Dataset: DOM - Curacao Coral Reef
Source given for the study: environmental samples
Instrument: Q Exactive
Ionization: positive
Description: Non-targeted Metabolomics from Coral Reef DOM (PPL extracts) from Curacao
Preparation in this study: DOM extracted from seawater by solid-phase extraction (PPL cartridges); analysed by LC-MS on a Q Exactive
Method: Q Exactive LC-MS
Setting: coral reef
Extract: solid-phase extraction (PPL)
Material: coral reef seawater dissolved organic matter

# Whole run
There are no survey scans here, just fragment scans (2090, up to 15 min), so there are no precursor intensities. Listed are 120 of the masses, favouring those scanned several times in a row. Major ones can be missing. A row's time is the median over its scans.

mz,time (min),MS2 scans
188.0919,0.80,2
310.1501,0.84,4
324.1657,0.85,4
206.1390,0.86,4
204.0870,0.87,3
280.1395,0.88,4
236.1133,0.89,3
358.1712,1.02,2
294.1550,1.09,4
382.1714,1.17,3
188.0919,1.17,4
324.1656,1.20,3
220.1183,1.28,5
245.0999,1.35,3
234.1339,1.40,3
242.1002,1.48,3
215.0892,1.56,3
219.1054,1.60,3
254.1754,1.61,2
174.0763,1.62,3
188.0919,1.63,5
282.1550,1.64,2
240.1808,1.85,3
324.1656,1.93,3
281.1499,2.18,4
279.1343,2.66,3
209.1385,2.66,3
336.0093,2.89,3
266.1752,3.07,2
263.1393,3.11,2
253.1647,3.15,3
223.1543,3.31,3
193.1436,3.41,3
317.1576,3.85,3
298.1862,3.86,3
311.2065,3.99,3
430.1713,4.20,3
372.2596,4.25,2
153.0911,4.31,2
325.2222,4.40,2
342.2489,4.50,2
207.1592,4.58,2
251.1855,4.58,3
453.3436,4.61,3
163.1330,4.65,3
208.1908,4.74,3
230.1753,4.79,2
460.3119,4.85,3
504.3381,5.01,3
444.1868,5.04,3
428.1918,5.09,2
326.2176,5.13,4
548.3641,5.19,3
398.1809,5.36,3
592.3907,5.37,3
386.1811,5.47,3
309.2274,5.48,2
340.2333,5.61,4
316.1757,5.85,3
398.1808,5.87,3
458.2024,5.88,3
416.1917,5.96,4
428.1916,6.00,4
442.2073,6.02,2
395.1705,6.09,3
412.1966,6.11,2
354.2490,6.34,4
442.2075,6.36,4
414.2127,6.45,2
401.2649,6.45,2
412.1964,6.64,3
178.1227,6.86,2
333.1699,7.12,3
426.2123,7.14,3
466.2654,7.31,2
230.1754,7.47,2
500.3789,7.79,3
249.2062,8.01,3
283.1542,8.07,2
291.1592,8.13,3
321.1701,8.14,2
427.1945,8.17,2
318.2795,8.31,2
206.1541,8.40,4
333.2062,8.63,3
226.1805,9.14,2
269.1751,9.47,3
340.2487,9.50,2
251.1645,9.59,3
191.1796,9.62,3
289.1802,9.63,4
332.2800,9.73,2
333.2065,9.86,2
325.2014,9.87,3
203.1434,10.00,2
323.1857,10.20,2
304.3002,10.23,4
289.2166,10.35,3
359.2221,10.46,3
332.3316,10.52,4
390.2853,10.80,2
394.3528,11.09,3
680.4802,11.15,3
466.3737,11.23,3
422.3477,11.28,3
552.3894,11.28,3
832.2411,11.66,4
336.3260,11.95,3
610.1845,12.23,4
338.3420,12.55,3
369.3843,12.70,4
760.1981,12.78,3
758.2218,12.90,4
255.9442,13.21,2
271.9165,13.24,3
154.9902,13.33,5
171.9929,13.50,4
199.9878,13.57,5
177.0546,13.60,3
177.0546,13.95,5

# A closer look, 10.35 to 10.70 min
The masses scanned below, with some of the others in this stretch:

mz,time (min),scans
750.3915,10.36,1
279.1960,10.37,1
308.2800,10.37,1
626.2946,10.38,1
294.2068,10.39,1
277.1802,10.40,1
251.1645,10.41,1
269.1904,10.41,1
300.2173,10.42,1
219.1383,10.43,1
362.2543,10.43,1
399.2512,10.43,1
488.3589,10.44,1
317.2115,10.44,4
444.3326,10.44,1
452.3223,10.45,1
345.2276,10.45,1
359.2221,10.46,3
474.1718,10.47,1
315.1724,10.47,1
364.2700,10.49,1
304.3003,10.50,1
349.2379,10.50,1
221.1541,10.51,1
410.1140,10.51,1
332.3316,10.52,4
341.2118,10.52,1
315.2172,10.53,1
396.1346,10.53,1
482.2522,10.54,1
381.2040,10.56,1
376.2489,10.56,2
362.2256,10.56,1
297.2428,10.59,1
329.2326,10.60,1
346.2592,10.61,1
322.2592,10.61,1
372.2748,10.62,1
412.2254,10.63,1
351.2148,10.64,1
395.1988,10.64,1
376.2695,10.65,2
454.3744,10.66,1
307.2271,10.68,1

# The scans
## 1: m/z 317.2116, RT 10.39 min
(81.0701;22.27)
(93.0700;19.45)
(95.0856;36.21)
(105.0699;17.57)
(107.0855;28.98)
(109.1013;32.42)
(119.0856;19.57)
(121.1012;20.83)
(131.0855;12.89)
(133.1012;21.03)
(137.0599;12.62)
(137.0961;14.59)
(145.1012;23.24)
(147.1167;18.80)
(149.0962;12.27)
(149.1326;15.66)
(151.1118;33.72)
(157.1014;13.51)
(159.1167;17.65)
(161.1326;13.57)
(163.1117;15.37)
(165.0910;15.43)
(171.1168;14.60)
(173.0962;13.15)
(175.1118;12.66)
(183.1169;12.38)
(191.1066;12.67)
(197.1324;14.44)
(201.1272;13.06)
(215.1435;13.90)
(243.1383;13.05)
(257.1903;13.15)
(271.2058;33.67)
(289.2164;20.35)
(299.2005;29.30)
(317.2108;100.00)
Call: Peaks explained: 271.2058 C19H27O+, 151.1118 C10H15O+, 95.0856 C7H11+. Ion formula C20H29O3+; adduct and structure open. (p = 1.00)

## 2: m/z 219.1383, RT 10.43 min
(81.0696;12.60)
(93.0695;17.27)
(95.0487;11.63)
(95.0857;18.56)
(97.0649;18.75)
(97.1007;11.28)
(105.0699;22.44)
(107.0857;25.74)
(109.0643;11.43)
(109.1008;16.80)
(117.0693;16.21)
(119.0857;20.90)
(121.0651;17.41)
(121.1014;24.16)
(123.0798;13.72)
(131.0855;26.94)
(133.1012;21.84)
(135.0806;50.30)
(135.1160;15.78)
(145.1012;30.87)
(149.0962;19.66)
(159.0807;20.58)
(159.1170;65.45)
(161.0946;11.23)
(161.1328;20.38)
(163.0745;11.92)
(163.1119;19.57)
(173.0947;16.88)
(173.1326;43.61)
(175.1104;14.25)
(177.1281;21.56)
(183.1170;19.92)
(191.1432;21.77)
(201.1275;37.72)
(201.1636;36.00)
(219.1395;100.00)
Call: Ion formula C14H19O2+; adduct and structure open. (p = 1.00)

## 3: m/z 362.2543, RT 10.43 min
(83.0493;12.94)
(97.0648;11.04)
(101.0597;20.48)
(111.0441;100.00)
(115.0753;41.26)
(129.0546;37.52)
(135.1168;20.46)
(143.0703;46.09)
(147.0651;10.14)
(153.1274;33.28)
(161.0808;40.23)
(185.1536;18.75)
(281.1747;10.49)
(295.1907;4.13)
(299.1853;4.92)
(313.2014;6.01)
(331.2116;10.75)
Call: Fragment formulas: 143.0703 C7H11O3+, 115.0753 C6H11O2+, 111.0441 C6H7O2+. Ion formula C18H36NO6+; adduct and structure open. (p = 1.00)

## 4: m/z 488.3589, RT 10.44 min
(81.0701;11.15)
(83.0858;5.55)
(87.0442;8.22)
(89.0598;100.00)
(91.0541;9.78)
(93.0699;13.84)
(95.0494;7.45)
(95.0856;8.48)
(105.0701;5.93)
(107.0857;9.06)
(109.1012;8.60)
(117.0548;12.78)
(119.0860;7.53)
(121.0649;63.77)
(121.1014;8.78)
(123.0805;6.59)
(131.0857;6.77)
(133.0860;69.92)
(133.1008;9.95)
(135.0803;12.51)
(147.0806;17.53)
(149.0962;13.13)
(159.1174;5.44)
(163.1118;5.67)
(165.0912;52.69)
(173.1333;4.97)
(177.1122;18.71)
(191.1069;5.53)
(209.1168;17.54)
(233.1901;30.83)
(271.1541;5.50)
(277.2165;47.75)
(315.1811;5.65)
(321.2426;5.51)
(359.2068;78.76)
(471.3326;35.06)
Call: [M+NH4]+ of C26H46O7; best candidate, uncertain: CC(C)(C)CC(C)(C)c1ccc(OCCOCCOCCOCCOCCOCCO)cc1. (p = 0.52).
Candidates for C26H46O7 [M+NH4]+, with the chance of each:
0.52 CC(C)(C)CC(C)(C)c1ccc(OCCOCCOCCOCCOCCOCCO)cc1
0.48 none of these

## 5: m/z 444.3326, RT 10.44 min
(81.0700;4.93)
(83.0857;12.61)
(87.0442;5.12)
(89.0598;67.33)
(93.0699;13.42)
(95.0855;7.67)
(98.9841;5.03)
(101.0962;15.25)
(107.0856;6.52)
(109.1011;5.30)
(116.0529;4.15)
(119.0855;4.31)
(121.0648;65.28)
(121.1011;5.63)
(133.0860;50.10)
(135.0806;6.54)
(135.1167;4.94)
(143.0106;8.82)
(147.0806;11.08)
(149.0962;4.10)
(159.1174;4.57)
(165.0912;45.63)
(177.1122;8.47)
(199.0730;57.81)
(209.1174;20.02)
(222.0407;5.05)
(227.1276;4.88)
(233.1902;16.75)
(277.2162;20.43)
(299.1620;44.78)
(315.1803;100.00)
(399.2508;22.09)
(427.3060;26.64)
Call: Peaks explained: 427.3060 C24H43O6+, 315.1803 C16H27O6+, 233.1902 C16H25O+, 209.1174 C12H17O3+, 165.0912 C10H13O2+, 121.0648 C8H9O+. [M+NH4]+ of C24H42O6; a weak lead is CC(C)(C)CC(C)(C)c1ccc(OCCOCCOCCOCCOCCO)cc1 or something close to it. (p = 0.52).
Candidates for C24H42O6 [M+NH4]+, with the chance of each:
0.35 CC(C)(C)CC(C)(C)c1ccc(OCCOCCOCCOCCOCCO)cc1
0.65 none of these

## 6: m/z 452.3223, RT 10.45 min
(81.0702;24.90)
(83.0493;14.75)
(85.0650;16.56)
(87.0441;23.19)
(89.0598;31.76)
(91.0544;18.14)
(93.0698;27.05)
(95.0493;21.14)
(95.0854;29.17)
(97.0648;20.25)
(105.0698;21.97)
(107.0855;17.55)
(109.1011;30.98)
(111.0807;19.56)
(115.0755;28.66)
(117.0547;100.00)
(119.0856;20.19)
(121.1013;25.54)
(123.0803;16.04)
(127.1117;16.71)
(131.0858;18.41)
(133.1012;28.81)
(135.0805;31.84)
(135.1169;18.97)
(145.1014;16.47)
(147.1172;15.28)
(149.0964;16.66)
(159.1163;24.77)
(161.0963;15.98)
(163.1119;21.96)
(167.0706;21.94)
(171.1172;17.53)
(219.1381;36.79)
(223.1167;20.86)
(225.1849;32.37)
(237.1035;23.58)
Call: C22H46NO8+; most likely C22H42O8 as [M+NH4]+. No structure assigned. This scan alone may not settle the call. (p = 0.91)

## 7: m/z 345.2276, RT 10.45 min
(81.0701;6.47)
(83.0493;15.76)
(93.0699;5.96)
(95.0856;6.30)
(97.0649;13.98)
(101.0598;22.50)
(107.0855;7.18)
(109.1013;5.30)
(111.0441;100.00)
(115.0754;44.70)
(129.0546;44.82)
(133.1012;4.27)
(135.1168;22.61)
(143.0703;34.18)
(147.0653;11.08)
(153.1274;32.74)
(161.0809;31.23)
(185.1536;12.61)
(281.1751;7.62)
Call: Fragment formulas: 129.0546 C6H9O3+, 111.0441 C6H7O2+. C18H33O6+; most likely C18H32O6 as [M+H]+. No structure assigned. (p = 1.00)

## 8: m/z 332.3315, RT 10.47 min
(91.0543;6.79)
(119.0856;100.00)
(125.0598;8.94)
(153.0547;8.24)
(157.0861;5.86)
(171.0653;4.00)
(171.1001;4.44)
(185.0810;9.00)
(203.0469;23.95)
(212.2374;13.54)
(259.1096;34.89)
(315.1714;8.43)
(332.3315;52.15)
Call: Best ion formula, uncertain: C23H42N+. (p = 0.87)

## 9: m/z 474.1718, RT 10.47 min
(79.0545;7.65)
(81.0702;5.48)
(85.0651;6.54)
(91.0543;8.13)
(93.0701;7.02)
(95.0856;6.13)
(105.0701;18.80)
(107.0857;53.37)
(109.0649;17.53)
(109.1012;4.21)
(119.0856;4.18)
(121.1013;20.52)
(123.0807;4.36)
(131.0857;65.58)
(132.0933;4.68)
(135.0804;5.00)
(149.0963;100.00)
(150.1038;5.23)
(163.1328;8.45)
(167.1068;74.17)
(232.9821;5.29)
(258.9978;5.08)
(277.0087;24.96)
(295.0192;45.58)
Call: Low-mass fragments fit 167.1068 C10H15O2+, 149.0963 C10H13O+, 131.0857 C10H11+, 121.1013 C9H13+, 107.0857 C8H11+.

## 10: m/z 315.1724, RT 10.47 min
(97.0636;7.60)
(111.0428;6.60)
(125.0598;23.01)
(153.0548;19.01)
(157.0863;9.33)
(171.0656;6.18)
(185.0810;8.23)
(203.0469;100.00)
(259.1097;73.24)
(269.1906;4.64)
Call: Tentative formulas, best first: C16H28O4P+ 0.21. Neutral losses: C4H8 to 259.1097. Low-mass fragments fit 157.0863 C8H13O3+, 153.0548 C8H9O3+, 125.0598 C7H9O2+.

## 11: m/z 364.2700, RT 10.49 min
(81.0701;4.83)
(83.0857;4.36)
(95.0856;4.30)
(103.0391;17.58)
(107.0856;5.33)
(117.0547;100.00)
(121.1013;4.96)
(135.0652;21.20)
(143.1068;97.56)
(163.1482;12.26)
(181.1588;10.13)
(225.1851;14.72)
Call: Fragment formulas: 143.1068 C8H15O2+, 117.0547 C5H9O3+. C18H38NO6+; most likely C18H34O6 as [M+NH4]+. No structure assigned. (p = 0.97)

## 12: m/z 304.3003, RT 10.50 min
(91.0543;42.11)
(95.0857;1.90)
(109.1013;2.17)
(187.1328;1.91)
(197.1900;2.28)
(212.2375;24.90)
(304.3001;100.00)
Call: Fragments: 212.2375 C14H30N+, 91.0543 C7H7+. Ion formula C21H38N+; adduct and structure open. (p = 1.00)

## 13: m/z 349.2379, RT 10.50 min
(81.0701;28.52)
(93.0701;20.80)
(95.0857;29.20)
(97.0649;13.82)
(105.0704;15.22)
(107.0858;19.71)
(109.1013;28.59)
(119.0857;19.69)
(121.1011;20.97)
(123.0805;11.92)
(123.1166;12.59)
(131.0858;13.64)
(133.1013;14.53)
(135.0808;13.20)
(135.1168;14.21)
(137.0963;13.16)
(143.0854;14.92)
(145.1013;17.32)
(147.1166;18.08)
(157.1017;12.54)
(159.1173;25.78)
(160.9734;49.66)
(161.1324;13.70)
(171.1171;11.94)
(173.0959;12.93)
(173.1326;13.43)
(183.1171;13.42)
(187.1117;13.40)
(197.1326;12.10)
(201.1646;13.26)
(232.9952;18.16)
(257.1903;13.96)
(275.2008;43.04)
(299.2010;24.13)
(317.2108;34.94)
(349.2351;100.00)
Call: Neutral losses: CH4O to 317.2108. Low-mass fragments fit 159.1173 C12H15+, 121.1011 C9H13+, 109.1013 C8H13+, 95.0857 C7H11+, 81.0701 C6H9+.

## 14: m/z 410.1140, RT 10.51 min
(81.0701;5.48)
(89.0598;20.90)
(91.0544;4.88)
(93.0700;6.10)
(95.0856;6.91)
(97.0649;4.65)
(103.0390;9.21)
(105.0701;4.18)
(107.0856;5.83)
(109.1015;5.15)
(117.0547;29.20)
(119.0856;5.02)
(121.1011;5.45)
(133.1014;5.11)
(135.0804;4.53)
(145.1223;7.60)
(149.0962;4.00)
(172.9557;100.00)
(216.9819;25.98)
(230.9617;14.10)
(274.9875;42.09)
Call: Low-mass fragments fit 145.1223 C8H17O2+, 117.0547 C5H9O3+, 103.0390 C4H7O3+, 95.0856 C7H11+, 89.0598 C4H9O2+.

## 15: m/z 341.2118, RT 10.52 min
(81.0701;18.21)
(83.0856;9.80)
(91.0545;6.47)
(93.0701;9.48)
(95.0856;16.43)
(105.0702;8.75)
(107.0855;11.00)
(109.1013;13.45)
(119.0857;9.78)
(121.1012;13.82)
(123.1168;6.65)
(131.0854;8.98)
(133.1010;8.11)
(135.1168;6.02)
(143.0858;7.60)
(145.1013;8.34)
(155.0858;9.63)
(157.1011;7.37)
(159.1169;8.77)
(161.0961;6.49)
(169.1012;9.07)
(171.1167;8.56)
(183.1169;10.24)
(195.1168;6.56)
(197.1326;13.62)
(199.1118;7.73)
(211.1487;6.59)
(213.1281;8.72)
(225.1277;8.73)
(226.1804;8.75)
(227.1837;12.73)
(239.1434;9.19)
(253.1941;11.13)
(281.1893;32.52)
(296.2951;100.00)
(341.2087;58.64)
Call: Low-mass fragments fit 121.1012 C9H13+, 109.1013 C8H13+, 107.0855 C8H11+, 95.0856 C7H11+, 81.0701 C6H9+.

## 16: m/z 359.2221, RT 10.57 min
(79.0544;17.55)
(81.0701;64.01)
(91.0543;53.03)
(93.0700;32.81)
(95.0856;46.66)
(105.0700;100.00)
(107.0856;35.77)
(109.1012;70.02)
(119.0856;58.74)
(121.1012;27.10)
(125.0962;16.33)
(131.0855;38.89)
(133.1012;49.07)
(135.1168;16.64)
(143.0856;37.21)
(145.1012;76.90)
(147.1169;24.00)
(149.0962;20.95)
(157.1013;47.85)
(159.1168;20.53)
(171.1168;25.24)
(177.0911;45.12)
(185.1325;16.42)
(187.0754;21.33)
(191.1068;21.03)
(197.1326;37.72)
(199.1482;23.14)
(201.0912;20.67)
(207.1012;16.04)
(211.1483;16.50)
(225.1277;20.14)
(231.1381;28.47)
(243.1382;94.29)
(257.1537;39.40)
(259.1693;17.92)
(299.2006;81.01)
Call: Peaks explained: 299.2006 C20H27O2+, 243.1382 C16H19O2+, 145.1012 C11H13+, 109.1012 C8H13+, 105.0700 C8H9+, 81.0701 C6H9+. Ion formula C22H31O4+; adduct and structure open. (p = 1.00)

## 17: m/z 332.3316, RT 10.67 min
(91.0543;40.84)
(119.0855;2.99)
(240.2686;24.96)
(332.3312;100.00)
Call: Peaks explained: 240.2686 C16H34N+, 119.0855 C9H11+, 91.0543 C7H7+. [M]+ of C23H42N: Benzyl-dimethyl-tetradecylammonium, CCCCCCCCCCCCCC[N+](C)(C)Cc1ccccc1, or an isomer much like it. (p = 0.98).
Candidates for C23H42N [M]+, with the chance of each:
0.49 Benzyl-dimethyl-tetradecylammonium, CCCCCCCCCCCCCC[N+](C)(C)Cc1ccccc1
0.51 none of these

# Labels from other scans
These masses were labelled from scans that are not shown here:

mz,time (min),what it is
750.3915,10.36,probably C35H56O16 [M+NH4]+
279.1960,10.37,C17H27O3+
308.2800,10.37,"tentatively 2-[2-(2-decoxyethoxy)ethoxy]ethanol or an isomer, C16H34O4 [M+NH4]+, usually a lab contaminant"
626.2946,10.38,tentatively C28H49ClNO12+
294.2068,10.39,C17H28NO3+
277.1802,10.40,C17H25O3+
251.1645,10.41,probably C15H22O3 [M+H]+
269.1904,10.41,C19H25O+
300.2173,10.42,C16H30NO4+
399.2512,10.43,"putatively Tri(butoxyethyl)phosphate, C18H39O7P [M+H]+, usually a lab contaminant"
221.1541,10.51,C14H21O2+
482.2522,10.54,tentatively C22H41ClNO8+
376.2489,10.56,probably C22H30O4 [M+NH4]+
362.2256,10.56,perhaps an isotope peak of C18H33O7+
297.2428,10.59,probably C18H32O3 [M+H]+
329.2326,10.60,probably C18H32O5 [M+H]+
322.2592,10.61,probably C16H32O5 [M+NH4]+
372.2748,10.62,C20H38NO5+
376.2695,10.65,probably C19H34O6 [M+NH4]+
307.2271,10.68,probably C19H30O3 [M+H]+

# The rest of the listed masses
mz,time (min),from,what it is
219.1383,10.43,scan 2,C14H19O2+
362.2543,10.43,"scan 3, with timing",probably [M+NH4]+ of the molecule that gives 345.2276 (C18H32O6)
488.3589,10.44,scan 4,"tentatively CC(C)(C)CC(C)(C)c1ccc(OCCOCCOCCOCCOCCOCCO)cc1, C26H46O7 [M+NH4]+, usually a lab contaminant"
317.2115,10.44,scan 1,C20H29O3+
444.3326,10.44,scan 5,"tentatively CC(C)(C)CC(C)(C)c1ccc(OCCOCCOCCOCCOCCO)cc1 or an isomer, C24H42O6 [M+NH4]+, usually a lab contaminant"
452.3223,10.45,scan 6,probably C22H42O8 [M+NH4]+
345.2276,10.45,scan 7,probably C18H32O6 [M+H]+
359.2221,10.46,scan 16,C22H31O4+
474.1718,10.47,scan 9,unassigned
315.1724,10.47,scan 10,unassigned
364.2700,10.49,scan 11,probably C18H34O6 [M+NH4]+
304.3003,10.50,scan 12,C21H38N+
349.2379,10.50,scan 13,unassigned
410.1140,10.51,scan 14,unassigned
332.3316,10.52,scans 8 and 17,"Benzyl-dimethyl-tetradecylammonium or an isomer, C23H42N [M]+, usually a lab contaminant"
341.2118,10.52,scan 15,unassigned
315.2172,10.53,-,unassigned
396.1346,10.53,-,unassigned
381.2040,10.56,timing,probably [M+Na]+ of the molecule that gives 376.2489 (C22H30O4)
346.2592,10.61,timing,probably [M+NH4]+ of the molecule that gives 329.2326 (C18H32O5)
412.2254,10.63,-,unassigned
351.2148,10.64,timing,probably [M+Na]+ of the molecule that gives 329.2326 (C18H32O5)
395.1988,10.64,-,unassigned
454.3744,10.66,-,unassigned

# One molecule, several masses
- At 10.45 min, 2 masses probably come from one molecule, C18H32O6: 345.2276 [M+H]+ and 362.2543 [M+NH4]+.
- At 10.56 min, 2 masses probably come from one molecule, C22H30O4: 376.2489 [M+NH4]+ and 381.2040 [M+Na]+.
- At 10.60 min, 3 masses probably come from one molecule, C18H32O5: 329.2326 [M+H]+, 351.2148 [M+Na]+ and 346.2592 [M+NH4]+.